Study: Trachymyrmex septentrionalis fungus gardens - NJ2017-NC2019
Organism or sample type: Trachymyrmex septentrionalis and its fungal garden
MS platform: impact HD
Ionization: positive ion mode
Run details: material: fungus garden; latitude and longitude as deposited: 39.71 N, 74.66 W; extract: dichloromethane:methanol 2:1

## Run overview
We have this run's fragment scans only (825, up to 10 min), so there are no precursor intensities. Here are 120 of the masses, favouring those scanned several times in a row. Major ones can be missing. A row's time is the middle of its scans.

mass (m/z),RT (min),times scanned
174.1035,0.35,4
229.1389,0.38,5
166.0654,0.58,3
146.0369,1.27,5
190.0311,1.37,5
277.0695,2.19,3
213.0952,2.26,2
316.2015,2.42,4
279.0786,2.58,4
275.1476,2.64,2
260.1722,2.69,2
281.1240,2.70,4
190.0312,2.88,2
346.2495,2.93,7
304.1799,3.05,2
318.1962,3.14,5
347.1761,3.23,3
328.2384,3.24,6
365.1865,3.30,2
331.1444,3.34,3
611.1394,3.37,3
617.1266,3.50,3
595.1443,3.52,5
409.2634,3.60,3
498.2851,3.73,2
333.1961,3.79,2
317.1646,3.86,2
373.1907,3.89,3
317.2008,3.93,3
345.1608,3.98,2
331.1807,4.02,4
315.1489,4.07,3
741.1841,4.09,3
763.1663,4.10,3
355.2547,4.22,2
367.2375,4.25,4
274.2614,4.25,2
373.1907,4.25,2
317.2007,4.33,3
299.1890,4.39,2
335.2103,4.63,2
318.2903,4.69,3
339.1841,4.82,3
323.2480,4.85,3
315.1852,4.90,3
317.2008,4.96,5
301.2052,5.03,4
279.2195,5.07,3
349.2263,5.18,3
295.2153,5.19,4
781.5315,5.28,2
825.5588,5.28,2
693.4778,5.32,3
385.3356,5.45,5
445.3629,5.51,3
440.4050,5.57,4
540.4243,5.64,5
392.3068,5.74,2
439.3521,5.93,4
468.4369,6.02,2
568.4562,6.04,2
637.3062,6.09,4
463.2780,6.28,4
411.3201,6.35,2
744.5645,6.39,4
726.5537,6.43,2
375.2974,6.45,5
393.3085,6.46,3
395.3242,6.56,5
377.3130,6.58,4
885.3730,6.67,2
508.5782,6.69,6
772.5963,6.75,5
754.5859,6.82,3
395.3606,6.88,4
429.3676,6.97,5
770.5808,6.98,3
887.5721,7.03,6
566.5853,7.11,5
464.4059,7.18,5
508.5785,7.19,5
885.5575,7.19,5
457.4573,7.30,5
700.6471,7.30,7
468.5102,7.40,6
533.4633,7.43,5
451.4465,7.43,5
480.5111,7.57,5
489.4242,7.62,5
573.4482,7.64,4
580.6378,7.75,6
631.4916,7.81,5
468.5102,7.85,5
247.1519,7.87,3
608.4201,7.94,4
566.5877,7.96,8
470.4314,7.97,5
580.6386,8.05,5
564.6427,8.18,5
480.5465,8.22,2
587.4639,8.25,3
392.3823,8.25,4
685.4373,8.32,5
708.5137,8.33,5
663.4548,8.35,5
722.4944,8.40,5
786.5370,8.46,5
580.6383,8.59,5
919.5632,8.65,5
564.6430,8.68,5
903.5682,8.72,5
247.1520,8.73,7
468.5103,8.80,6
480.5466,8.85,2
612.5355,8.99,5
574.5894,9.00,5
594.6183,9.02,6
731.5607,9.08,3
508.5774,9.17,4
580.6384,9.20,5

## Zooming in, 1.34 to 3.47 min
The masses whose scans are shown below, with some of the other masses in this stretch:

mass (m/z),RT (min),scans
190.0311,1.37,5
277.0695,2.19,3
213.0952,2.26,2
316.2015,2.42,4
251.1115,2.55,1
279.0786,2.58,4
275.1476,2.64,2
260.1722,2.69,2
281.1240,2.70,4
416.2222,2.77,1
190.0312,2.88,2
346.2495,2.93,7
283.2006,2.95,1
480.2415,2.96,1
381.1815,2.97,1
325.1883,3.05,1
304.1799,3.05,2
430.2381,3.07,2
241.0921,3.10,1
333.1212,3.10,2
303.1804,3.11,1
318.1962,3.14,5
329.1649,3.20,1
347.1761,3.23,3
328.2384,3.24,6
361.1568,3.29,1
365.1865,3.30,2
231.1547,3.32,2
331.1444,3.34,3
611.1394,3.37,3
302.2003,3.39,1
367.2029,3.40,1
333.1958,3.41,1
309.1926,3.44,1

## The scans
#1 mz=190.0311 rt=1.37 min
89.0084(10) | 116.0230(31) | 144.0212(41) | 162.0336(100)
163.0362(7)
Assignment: Reads as calcium adduct ion (CaC6H13NOCl+). (p = 0.62)

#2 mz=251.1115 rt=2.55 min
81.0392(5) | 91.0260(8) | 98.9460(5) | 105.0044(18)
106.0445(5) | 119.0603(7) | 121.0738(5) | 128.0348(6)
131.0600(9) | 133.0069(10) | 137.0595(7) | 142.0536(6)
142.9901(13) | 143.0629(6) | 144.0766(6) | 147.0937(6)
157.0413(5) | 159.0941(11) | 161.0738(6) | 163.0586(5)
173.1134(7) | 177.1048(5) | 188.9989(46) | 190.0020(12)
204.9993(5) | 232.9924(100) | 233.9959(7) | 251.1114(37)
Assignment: Small ions: 144.0766 C5H10N3O2+.

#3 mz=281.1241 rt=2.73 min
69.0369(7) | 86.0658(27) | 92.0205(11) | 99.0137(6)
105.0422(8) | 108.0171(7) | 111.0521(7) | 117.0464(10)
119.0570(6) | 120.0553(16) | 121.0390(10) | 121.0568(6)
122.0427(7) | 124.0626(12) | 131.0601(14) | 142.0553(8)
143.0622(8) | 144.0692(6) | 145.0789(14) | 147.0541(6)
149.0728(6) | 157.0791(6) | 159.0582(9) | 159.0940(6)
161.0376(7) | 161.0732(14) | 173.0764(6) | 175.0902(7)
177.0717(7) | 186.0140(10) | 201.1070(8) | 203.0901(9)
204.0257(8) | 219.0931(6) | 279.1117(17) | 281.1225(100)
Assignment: Small ions: 131.0601 C8H7N2+, 120.0553 C6H6N3+.

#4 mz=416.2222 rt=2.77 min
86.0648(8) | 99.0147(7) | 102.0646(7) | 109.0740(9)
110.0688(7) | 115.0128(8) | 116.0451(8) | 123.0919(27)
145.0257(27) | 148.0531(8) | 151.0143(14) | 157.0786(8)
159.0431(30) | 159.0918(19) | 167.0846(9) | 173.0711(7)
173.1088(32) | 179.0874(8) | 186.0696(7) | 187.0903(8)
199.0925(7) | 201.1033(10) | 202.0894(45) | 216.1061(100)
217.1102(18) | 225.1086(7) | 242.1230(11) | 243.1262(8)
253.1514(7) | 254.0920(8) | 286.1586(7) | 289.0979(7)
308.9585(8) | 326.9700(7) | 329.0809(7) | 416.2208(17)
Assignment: Small ions: 159.0918 C10H11N2+, 123.0919 C7H11N2+.

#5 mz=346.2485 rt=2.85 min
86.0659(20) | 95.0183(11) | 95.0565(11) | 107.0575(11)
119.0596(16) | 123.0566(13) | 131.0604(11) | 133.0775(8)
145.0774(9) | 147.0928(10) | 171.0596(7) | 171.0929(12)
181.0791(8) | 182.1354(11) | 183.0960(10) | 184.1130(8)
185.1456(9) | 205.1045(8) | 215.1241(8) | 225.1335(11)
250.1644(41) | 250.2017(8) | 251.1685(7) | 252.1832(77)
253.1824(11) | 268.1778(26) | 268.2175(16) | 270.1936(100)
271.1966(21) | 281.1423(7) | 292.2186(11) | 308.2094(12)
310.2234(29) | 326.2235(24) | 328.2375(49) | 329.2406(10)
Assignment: Neutral losses: H2O to 328.2375. Small ions: 131.0604 C8H7N2+.

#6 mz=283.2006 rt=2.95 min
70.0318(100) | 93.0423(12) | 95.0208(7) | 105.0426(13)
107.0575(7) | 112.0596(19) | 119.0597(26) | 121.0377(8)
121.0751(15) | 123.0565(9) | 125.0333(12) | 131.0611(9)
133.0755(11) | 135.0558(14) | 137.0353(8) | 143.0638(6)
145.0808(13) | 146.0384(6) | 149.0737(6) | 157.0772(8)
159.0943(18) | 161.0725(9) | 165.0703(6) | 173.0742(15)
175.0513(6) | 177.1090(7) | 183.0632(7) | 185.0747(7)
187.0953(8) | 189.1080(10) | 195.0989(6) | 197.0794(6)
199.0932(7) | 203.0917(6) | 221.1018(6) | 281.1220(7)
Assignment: Unassigned.

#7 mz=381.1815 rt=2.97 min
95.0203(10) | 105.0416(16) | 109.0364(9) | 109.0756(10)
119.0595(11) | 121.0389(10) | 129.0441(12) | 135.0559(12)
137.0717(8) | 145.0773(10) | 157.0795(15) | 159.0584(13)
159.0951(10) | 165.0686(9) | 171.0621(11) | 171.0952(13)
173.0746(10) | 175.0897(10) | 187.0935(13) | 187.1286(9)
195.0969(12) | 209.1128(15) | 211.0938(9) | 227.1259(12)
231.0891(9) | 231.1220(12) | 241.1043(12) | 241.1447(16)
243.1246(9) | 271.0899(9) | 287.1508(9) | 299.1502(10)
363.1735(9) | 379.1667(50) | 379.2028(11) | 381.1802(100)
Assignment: Ion C22H25N2O4+, likely [M+H]+ of C22H24N2O4; structure open.

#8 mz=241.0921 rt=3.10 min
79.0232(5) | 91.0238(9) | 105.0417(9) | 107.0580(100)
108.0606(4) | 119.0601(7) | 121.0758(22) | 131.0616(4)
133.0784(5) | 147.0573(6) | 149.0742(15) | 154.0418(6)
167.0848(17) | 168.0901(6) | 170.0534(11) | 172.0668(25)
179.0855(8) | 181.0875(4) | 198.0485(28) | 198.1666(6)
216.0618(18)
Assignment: No annotation.

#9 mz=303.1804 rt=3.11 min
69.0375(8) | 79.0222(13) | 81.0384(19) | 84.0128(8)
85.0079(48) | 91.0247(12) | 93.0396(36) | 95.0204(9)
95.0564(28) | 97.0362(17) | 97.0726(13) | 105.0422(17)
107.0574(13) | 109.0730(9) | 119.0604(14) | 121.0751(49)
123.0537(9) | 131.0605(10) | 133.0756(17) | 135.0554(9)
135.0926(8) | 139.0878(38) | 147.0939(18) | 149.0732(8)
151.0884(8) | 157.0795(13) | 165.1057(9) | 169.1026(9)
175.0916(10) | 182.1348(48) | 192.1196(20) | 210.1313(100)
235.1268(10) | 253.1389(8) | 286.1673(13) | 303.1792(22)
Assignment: Small ions: 133.0756 C8H9N2+, 131.0605 C8H7N2+, 119.0604 C7H7N2+.

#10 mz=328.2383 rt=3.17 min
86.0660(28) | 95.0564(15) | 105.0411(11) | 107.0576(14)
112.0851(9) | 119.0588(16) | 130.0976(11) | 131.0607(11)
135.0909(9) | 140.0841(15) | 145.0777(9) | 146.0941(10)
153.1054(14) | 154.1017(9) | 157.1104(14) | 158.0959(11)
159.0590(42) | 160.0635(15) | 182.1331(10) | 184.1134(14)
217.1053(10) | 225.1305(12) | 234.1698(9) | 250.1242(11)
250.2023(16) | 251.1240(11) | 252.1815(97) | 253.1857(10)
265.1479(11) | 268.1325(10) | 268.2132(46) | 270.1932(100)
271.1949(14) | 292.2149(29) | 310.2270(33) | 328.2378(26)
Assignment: Neutral losses: H2O to 310.2270. Small ions: 131.0607 C8H7N2+, 130.0976 C5H12N3O+.

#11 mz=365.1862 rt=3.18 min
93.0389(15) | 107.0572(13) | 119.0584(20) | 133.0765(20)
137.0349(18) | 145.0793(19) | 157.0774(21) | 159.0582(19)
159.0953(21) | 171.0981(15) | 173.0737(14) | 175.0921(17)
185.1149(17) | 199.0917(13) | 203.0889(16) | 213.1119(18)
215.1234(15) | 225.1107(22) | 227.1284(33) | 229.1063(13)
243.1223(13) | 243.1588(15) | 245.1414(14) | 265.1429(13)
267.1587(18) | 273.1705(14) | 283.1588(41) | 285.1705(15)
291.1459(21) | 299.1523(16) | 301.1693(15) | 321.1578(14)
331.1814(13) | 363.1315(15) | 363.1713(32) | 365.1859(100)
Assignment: Tentative composition C22H25N2O3+. A better scan would help confirm this.

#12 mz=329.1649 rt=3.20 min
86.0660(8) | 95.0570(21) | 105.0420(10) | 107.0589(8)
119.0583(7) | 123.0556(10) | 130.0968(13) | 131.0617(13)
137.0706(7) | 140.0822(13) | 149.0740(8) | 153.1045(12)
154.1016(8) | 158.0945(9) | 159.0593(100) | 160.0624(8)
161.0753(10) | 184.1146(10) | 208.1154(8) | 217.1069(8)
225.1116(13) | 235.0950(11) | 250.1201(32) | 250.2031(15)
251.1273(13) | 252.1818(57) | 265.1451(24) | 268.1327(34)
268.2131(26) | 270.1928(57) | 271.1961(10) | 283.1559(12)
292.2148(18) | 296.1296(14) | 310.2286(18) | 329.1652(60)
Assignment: Small ions: 140.0822 C6H10N3O+, 137.0706 C7H9N2O+, 123.0556 C6H7N2O+.

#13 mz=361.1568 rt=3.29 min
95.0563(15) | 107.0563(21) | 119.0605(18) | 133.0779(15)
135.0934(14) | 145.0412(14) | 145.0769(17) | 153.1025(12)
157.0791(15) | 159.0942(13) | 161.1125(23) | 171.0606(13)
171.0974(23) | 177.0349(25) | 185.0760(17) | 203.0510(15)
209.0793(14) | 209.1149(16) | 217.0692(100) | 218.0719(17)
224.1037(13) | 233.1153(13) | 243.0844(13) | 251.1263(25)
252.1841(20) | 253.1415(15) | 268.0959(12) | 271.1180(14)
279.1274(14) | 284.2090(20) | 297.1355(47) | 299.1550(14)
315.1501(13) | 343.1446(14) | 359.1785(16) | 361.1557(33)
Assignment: Tentative composition C19H22FN2O4+.

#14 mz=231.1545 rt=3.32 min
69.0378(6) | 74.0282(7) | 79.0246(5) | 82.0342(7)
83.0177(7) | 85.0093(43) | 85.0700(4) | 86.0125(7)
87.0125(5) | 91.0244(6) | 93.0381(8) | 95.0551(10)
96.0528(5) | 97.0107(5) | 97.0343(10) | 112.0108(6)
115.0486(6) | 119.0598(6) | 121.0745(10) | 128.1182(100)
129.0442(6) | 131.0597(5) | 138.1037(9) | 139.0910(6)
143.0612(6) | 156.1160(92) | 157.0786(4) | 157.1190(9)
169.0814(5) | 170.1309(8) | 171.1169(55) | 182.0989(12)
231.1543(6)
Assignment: Small ions: 128.1182 C6H14N3+.

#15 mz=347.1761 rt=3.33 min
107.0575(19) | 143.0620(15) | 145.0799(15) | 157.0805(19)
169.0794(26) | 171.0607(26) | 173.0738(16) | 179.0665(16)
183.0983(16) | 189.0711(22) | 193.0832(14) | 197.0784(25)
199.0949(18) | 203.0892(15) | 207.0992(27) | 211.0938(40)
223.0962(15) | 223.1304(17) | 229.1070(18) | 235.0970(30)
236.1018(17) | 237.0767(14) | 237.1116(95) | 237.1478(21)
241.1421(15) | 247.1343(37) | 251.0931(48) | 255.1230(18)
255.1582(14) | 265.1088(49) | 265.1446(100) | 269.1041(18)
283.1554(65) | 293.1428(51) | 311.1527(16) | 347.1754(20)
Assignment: Tentative composition C22H23N2O2+. This ion alone may not settle the call. Much of the strong signal is not assigned to this ion.

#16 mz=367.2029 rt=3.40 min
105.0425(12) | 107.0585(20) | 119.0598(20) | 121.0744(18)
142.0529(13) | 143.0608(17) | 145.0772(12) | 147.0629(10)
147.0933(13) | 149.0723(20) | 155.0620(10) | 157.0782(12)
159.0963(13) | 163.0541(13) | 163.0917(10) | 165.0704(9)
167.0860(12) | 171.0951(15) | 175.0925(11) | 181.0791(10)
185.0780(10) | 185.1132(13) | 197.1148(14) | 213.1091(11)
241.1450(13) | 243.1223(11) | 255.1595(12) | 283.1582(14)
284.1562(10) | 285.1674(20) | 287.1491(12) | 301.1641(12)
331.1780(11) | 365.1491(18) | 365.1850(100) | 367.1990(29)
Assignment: Ion formula C22H27N2O3+; adduct and structure open. A better scan would help confirm this.

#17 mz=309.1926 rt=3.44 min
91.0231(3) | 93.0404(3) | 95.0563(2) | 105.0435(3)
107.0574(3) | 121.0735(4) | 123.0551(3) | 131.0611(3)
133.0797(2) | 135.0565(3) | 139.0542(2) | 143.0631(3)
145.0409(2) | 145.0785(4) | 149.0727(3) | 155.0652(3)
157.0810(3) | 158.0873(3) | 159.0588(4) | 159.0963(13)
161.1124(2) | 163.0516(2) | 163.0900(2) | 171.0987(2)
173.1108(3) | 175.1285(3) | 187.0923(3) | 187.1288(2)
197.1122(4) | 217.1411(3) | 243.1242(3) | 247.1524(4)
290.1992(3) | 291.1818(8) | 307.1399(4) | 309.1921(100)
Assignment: Neutral losses: H2O to 291.1818. Small ions: 123.0551 C6H7N2O+.

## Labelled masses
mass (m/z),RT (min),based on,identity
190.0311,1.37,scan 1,probably a calcium adduct ion
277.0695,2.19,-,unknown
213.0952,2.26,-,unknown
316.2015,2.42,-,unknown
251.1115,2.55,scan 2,unknown
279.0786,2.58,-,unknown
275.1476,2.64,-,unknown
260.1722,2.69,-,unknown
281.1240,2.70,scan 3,unknown
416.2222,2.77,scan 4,unknown
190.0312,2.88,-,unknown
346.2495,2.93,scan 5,unknown
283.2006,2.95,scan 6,unknown
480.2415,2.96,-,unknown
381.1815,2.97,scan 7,probably C22H24N2O4 [M+H]+
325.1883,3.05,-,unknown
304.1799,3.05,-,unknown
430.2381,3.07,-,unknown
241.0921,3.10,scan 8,unknown
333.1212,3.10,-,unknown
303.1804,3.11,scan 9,unknown
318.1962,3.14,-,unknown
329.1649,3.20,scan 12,unknown
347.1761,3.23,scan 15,tentatively C22H23N2O2+ (the spectrum may be mixed)
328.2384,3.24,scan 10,unknown
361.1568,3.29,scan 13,tentatively C19H22FN2O4+
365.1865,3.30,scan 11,tentatively C22H25N2O3+
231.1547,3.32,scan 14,unknown
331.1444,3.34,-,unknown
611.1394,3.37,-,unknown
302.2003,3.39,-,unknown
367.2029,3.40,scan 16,probably C22H27N2O3+
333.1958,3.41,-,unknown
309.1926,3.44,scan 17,unknown